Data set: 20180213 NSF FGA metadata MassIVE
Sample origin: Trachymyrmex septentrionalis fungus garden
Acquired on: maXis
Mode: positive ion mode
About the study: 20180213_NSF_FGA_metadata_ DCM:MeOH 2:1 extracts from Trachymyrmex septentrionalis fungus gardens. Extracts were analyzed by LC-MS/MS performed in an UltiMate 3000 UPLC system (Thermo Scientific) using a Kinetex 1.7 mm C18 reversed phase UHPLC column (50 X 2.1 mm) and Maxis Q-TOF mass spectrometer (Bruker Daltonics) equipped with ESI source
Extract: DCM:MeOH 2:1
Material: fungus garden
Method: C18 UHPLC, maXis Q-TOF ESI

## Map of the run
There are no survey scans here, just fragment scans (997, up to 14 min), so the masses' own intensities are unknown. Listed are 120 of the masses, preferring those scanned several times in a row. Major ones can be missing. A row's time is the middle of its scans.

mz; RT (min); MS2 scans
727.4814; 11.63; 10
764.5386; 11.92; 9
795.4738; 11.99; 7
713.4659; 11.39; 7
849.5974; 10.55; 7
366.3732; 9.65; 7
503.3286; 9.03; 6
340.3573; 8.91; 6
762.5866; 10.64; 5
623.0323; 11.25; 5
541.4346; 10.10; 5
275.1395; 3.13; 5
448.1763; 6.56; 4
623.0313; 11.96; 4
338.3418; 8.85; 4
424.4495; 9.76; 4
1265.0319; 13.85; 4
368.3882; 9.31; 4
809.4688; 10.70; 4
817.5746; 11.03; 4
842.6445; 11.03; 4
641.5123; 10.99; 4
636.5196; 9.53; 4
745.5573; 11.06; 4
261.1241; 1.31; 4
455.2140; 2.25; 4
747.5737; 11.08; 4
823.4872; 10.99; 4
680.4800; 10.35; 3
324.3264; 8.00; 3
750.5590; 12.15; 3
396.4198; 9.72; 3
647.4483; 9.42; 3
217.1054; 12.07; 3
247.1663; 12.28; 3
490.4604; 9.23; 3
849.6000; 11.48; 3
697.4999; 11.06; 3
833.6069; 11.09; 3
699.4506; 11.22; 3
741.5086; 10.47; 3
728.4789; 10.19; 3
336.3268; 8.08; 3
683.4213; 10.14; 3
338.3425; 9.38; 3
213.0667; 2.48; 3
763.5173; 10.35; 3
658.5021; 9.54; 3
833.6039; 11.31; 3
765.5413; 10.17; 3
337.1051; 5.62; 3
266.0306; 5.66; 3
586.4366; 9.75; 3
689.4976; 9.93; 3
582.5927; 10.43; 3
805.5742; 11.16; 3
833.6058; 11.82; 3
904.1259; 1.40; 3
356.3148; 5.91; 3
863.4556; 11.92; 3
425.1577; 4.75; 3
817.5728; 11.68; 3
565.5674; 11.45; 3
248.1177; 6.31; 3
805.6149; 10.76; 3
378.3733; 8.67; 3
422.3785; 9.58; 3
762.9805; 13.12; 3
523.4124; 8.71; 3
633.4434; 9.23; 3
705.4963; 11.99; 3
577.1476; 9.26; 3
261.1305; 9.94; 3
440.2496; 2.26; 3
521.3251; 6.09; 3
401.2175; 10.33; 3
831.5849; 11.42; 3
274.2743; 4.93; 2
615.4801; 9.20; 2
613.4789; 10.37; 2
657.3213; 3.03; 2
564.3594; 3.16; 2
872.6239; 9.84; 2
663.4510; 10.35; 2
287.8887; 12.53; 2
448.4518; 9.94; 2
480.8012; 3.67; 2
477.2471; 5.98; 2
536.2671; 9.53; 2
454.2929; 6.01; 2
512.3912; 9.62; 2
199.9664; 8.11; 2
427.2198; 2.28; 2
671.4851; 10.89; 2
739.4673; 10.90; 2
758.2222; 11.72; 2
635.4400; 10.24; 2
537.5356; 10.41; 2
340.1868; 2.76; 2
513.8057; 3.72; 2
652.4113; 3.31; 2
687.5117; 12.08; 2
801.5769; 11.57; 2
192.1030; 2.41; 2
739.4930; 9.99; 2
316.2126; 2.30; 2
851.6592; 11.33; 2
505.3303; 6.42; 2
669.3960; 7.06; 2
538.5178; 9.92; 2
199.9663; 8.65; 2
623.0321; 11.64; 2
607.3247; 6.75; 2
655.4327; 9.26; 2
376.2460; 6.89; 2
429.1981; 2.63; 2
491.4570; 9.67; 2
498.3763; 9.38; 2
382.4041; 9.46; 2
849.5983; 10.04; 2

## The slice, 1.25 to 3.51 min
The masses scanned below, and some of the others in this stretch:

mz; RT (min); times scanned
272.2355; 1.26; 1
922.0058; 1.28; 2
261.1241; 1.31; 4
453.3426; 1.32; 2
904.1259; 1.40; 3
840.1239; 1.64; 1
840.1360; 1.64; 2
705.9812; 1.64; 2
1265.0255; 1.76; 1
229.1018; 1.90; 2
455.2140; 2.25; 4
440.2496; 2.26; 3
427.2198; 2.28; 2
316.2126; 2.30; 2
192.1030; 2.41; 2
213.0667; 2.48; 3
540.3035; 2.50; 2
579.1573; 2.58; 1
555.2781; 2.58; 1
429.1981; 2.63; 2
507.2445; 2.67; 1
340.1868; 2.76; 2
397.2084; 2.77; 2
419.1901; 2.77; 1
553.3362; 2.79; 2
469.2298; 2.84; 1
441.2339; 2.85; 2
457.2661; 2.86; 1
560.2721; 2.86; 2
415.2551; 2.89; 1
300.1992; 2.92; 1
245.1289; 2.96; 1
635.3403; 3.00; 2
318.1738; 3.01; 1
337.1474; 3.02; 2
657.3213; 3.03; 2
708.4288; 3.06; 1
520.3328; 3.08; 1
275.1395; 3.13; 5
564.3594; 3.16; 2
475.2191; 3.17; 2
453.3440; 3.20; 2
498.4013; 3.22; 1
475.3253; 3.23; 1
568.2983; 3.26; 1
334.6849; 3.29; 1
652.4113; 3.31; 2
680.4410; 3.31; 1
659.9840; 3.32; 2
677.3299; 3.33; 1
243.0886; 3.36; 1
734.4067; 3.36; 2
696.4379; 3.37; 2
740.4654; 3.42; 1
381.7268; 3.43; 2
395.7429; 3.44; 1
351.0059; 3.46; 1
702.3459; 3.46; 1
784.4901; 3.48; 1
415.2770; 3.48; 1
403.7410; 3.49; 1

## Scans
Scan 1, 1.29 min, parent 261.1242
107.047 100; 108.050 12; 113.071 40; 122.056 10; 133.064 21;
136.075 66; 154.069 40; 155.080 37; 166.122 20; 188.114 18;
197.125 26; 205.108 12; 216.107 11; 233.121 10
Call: Likely cyclo(tyrosyl-prolyl), O=C1NC(Cc2ccc(O)cc2)C(=O)N2CCCC12 or a close isomer (C14H16N2O3, [M+H]+).

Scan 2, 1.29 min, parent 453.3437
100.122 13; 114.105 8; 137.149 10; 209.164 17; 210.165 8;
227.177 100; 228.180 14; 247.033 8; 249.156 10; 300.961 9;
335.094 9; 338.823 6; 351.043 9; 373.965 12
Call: Ion formula probably C24H45N4O4+. A better scan would help confirm this.
Peak formulas, by exact mass:
209.164 C12H21N2O+
227.177 C12H23N2O2+
249.156 C9H21N4O4+

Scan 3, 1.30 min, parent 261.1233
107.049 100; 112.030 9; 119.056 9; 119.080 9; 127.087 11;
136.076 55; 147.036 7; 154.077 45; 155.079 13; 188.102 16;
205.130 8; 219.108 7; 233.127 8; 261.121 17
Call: Formula C14H16N2O3, ion [M+H]+. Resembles cyclo(tyrosyl-prolyl) (O=C1C(Cc2ccc(O)cc2)N=C(O)C2CCCN12) but not peak for peak; possibly an isomer. Compound class: Carboxylic acids and derivatives.
Peak formulas, by exact mass:
107.049 C7H7O+
127.087 C6H11N2O+
136.076 C8H10NO+
233.127 C13H17N2O2+
261.121 C14H17N2O3+ precursor

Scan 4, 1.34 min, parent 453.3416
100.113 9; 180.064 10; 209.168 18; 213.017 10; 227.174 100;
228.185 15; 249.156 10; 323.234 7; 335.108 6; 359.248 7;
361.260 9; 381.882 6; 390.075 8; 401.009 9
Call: Ion formula probably C24H45N4O4+.
Peak formulas, by exact mass:
100.113 C6H14N+
180.064 C9H10NO3+
227.174 C12H23N2O2+
249.156 C9H21N4O4+

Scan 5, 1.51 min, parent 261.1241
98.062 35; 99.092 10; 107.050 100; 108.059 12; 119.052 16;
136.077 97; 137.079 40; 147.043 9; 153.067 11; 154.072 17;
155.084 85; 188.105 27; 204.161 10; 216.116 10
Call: Ion formula C14H17N2O3+; adduct and structure open. A better scan would help confirm this.

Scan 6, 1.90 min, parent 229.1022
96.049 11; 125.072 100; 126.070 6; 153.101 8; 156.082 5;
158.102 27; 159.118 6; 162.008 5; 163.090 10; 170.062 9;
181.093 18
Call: Ion formula probably C10H17N2O2S+. A better scan would help confirm this.
Ranked candidates for C10H16N2O2S [M+H]+:
cyclo(methionylpropyl), CSCCC1NC(=O)C2CCCN2C1=O: 24%
other: 76%
Peak formulas, by exact mass:
125.072 C6H9N2O+
153.101 C8H13N2O+
163.090 C6H15N2OS+
170.062 C8H12NOS+

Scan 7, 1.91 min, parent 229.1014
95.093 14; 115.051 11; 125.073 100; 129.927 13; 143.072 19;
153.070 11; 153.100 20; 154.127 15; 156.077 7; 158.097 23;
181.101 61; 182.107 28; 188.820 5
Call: Ion formula C10H17N2O2S+; adduct and structure open. A better scan would help confirm this. Some main peaks are unassigned, so the spectrum may be mixed.

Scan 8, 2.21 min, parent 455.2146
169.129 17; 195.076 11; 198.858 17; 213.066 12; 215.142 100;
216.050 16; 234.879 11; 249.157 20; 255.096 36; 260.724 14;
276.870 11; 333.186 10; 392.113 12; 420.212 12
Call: C20H31N4O8+; most likely C20H30N4O8 as [M+H]+. No structure assigned. Class: Polypeptides. A better scan would help confirm this.
Ranked candidates for C20H30N4O8 [M+H]+:
CC(C)C(NC(=O)C1CCCN1C(=O)C(CCC(=O)O)NC(=O)C1CCC(=O)N1)C(=O)O (in silico): 20%
other: 80%
Peak formulas, by exact mass:
195.076 C9H11N2O3+
213.066 C12H9N2O2+
215.142 C15H19O+
216.050 C8H10NO6+
255.096 C11H15N2O5+

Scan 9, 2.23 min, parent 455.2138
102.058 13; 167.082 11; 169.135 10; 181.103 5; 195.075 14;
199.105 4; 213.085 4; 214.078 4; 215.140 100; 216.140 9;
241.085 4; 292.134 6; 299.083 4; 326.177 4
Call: C20H31N4O8+; most likely C20H30N4O8 as [M+H]+. No structure assigned. Class: Polypeptides.
Ranked candidates for C20H30N4O8 [M+H]+:
CC(C)C(NC(=O)C1CCCN1C(=O)C(CCC(=O)O)NC(=O)C1CCC(=O)N1)C(=O)O (in silico): 22%
other: 78%
Peak formulas, by exact mass:
167.082 C8H11N2O2+
195.075 C9H11N2O3+
215.140 C10H19N2O3+
241.085 C15H13O3+
292.134 C19H18NO2+

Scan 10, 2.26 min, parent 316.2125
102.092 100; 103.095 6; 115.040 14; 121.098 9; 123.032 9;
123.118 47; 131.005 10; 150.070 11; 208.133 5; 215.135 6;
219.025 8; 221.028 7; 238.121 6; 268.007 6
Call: C16H30NO5+; most likely C16H29NO5 as [M+H]+. No structure assigned. A better scan would help confirm this.
Peak formulas, by exact mass:
102.092 C5H12NO+
115.040 C5H7O3+

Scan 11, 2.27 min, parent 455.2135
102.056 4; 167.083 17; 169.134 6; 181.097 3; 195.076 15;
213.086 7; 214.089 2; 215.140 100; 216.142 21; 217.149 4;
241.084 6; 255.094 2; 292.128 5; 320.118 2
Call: C20H31N4O8+; most likely C20H30N4O8 as [M+H]+. No structure assigned. Class: Polypeptides.
Ranked candidates for C20H30N4O8 [M+H]+:
CC(C)C(NC(=O)C1CCCN1C(=O)C(CCC(=O)O)NC(=O)C1CCC(=O)N1)C(=O)O (in silico): 22%
other: 78%
Peak formulas, by exact mass:
169.134 C9H17N2O+
195.076 C9H11N2O3+
213.086 C9H13N2O4+
215.140 C10H19N2O3+
292.128 C14H18N3O4+

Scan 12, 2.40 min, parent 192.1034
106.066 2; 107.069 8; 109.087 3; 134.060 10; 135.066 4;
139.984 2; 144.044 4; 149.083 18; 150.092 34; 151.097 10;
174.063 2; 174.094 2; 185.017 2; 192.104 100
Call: Precursor loses C2H2O to 150.092. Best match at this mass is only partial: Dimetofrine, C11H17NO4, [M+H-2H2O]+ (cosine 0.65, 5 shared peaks).

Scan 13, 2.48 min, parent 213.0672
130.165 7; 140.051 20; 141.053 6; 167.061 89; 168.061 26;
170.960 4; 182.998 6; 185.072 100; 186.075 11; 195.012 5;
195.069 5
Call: Precursor loses CO to 185.072, CH2O2 to 167.061. Ranked ion formulas (unconfirmed): C12H9N2O2+, score 0.47.

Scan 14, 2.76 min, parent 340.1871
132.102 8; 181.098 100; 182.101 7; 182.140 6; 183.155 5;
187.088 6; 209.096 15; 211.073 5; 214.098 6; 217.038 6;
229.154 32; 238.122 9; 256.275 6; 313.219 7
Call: C16H26N3O5+; most likely C16H25N3O5 as [M+H]+. No structure assigned.
Ranked candidates for C16H25N3O5 [M+H]+:
CCC(C)C(NC(=O)C1CCCN1C(=O)C1CCC(=O)N1)C(=O)O (in silico): 6%
CC(C)CC(NC(=O)C1CCCN1C(=O)C1CCC(=O)N1)C(=O)O (in silico): 4%
other: 90%
Peak formulas, by exact mass:
132.102 C6H14NO2+
181.098 C9H13N2O2+
187.088 C11H11N2O+
209.096 C15H13O+
211.073 C14H11O2+
229.154 C11H21N2O3+

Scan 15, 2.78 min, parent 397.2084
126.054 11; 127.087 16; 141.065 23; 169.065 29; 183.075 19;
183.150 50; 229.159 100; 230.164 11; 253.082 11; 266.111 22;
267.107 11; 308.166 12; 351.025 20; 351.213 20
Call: No confident match or formula.

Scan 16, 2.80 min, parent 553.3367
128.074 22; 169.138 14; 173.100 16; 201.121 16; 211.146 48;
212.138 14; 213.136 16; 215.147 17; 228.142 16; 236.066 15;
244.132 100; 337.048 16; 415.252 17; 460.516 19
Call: C26H45N6O7+; most likely C26H44N6O7 as [M+H]+. No structure assigned. A better scan would help confirm this.
Ranked candidates for C26H44N6O7 [M+H]+:
CC(C)CC(N)C(=O)N1CCCC1C(=O)NC(C(=O)N1CCCC1C(=O)NC(CCC(N)=O)C(=O)O)C(C)C: 43%
CCC(C)C(N)C(=O)N1CCCC1C(=O)NC(C(=O)N1CCCC1C(=O)NC(CCC(N)=O)C(=O)O)C(C)C (in silico): 5%
other: 52%
Peak formulas, by exact mass:
212.138 C10H18N3O2+
236.066 C10H10N3O4+
244.132 C15H18NO2+
415.252 C19H35N4O6+

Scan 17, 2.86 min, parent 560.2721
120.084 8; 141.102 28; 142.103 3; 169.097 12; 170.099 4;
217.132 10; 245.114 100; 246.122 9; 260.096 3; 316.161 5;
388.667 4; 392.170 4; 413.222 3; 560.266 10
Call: Likely CC(N)C(=O)N1CCCC1C(=O)NC(Cc1ccccc1)C(=O)N1CCCC1C(=O)NC(CCC(=O)O)C(=O)O or a close isomer (C27H37N5O8, [M+H]+).
Peak formulas, by exact mass:
141.102 C7H13N2O+
169.097 C8H13N2O2+
217.132 C13H17N2O+
245.114 C10H17N2O5+
246.122 C13H16N3O2+
316.161 C12H22N5O5+
560.266 C27H38N5O8+ precursor

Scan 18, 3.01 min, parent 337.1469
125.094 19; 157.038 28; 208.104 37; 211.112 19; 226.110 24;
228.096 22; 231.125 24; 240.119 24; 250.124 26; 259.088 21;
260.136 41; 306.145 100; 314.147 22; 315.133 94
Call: Precursor loses C5H7NO3 to 208.104.

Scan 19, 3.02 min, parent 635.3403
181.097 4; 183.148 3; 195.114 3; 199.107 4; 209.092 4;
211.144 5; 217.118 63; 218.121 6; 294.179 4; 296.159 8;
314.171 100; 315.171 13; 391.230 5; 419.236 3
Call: C30H47N6O9+; most likely C30H46N6O9 as [M+H]+. No structure assigned. Class: Polypeptides.
Ranked candidates for C30H46N6O9 [M+H]+:
CC(C)CC(NC(=O)C1CCCN1C(=O)C1CCC(=O)N1)C(=O)N1CCCC1C(=O)N1CCCC1C(=O)NC(C(=O)O)C(C)O (in silico): 13%
CCC(C)C(NC(=O)C1CCCN1C(=O)C1CCC(=O)N1)C(=O)N1CCCC1C(=O)N1CCCC1C(=O)NC(C(=O)O)C(C)O (in silico): 3%
other: 84%
Peak formulas, by exact mass:
181.097 C9H13N2O2+
199.107 C9H15N2O3+
211.144 C11H19N2O2+
296.159 C14H22N3O4+
314.171 C14H24N3O5+

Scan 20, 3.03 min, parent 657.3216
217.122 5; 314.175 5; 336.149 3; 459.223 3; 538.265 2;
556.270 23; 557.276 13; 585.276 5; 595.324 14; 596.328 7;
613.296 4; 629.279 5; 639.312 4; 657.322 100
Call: Elutes with scan 19, and together they fit one molecule, C30H46N6O9, as [M+H]+ there and [M+Na]+ here. The ion is then C30H46N6NaO9+.
Peak formulas, by exact mass:
217.122 C14H17O2+
314.175 C19H24NO3+
556.270 C26H39N5NaO7+
595.324 C29H44N6NaO6+
639.312 C30H44N6NaO8+
657.322 C30H46N6NaO9+ precursor

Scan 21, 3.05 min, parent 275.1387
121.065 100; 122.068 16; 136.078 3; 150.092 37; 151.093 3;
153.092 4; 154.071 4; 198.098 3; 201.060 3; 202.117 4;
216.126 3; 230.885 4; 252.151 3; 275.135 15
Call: Tentatively COc1ccc(CC2NC(=O)C3CCCN3C2=O)cc1 or a related isomer (C15H18N2O3, [M+H]+). Class: Carboxylic acids and derivatives.
Peak formulas, by exact mass:
121.065 C8H9O+
150.092 C9H12NO+
153.092 C9H13O2+
275.135 C15H19N2O3+ precursor

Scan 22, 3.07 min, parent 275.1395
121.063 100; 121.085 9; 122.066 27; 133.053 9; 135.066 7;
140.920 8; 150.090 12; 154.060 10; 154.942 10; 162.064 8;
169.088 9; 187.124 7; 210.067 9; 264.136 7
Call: Tentatively COc1ccc(CC2NC(=O)C3CCCN3C2=O)cc1 or a related isomer (C15H18N2O3, [M+H]+). Class: Carboxylic acids and derivatives. A better scan would help confirm this.
Peak formulas, by exact mass:
121.063 C8H9O+
121.085 C5H13O3+
150.090 C9H12NO+
187.124 C12H15N2+

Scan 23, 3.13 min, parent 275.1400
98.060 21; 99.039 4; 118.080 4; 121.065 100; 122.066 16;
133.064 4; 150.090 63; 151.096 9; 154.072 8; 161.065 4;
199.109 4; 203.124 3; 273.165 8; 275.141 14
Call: Tentatively COc1ccc(CC2NC(=O)C3CCCN3C2=O)cc1 or a related isomer (C15H18N2O3, [M+H]+). Class: Carboxylic acids and derivatives.
Peak formulas, by exact mass:
98.060 C5H8NO+
121.065 C8H9O+
150.090 C9H12NO+
275.141 C15H19N2O3+ precursor

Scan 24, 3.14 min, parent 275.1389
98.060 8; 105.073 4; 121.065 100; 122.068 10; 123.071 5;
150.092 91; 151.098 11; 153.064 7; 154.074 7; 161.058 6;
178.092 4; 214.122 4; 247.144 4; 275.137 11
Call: Tentatively COc1ccc(CC2NC(=O)C3CCCN3C2=O)cc1 or a related isomer (C15H18N2O3, [M+H]+). Class: Carboxylic acids and derivatives.
Peak formulas, by exact mass:
98.060 C5H8NO+
121.065 C8H9O+
150.092 C9H12NO+
161.058 C10H9O2+
247.144 C14H19N2O2+
275.137 C15H19N2O3+ precursor

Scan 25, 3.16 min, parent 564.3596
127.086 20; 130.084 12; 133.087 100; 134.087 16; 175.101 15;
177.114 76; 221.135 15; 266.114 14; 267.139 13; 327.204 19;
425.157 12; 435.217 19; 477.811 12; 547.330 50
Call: Ion formula C24H54NO13+; adduct and structure open. Class: Organooxygen compounds.
Peak formulas, by exact mass:
133.087 C6H13O3+
267.139 C18H19O2+
547.330 C24H51O13+

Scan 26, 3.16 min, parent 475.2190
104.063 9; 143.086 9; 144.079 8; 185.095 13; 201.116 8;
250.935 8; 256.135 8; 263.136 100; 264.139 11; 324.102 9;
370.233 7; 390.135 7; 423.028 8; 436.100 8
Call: Low-mass fragments fit 143.086 C11H11+.

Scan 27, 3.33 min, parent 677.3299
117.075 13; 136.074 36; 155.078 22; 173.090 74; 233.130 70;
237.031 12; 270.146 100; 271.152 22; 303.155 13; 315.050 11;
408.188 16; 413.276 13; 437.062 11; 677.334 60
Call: Likely NC(Cc1ccc(O)cc1)C(=O)N1CCCC1C(=O)NC(Cc1ccccc1)C(=O)N1CCCC1C(=O)NCC(=O)N1CCCC1C(=O)O or a close isomer (C35H44N6O8, [M+H]+).
Peak formulas, by exact mass:
233.130 C13H17N2O2+
677.334 C35H45N6O8+ precursor

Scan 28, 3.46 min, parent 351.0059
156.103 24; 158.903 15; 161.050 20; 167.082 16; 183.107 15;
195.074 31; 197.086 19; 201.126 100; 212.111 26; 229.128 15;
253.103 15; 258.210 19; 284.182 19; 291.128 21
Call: Unknown.

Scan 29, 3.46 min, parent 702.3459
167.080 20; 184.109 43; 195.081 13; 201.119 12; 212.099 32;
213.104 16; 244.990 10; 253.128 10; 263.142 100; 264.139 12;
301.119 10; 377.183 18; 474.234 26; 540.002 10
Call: No annotation.

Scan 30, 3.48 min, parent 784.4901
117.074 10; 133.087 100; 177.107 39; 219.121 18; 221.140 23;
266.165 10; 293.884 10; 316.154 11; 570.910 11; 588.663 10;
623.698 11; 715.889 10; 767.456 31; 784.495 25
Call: Ion formula probably C34H74NO18+.
Peak formulas, by exact mass:
133.087 C6H13O3+
219.121 C10H19O5+
316.154 C18H22NO4+
767.456 C34H71O18+
784.495 C34H74NO18+ precursor

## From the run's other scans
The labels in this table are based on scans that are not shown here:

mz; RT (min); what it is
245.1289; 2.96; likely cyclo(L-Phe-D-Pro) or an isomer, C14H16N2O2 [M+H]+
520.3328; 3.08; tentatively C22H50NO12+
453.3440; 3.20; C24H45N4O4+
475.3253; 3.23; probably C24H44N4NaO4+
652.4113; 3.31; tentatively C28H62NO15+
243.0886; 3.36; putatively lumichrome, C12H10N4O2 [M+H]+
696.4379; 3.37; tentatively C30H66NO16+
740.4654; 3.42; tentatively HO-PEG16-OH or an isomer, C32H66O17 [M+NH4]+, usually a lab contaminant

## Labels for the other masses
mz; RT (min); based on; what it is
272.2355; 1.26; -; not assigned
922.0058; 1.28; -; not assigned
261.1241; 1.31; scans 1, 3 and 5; likely cyclo(tyrosyl-prolyl) or an isomer, C14H16N2O3 [M+H]+
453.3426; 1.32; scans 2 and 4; tentatively C24H45N4O4+
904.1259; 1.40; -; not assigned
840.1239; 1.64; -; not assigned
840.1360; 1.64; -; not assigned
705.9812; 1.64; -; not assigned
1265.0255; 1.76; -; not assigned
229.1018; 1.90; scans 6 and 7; tentatively C10H17N2O2S+
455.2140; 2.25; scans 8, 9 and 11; probably C20H30N4O8 [M+H]+
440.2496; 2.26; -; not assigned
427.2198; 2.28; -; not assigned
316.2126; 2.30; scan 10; probably C16H29NO5 [M+H]+
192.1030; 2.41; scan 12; not assigned
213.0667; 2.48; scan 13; not assigned
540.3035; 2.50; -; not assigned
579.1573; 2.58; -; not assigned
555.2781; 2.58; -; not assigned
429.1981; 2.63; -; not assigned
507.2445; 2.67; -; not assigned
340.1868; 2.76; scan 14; probably C16H25N3O5 [M+H]+
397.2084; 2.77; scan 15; not assigned
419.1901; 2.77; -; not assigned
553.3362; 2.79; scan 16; probably C26H44N6O7 [M+H]+
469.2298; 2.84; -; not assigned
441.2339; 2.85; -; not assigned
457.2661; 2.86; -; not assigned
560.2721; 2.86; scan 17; likely CC(N)C(=O)N1CCCC1C(=O)NC(Cc1ccccc1)C(=O)N1CCCC1C(=O)NC(CCC(=O)O)C(=O)O or an isomer, C27H37N5O8 [M+H]+
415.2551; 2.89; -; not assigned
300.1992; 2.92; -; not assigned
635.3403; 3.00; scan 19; probably C30H46N6O9 [M+H]+
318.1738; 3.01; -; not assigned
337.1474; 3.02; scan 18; not assigned
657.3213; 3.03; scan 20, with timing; probably [M+Na]+ of the molecule that gives 635.3403 (C30H46N6O9)
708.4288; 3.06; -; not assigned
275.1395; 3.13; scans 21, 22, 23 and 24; tentatively COc1ccc(CC2NC(=O)C3CCCN3C2=O)cc1 or an isomer, C15H18N2O3 [M+H]+
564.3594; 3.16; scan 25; C24H54NO13+
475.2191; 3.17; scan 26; not assigned
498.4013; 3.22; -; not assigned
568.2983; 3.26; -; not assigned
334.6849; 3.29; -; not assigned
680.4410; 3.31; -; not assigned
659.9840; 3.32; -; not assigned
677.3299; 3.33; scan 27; likely NC(Cc1ccc(O)cc1)C(=O)N1CCCC1C(=O)NC(Cc1ccccc1)C(=O)N1CCCC1C(=O)NCC(=O)N1CCCC1C(=O)O or an isomer, C35H44N6O8 [M+H]+
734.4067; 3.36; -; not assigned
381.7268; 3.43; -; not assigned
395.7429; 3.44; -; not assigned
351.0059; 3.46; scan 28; not assigned
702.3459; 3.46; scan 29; not assigned
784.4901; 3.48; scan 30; tentatively C34H74NO18+
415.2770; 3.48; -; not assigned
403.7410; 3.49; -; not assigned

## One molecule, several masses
- At 3.00 min, 2 masses probably come from one molecule, C30H46N6O9: 635.3403 [M+H]+ and 657.3213 [M+Na]+.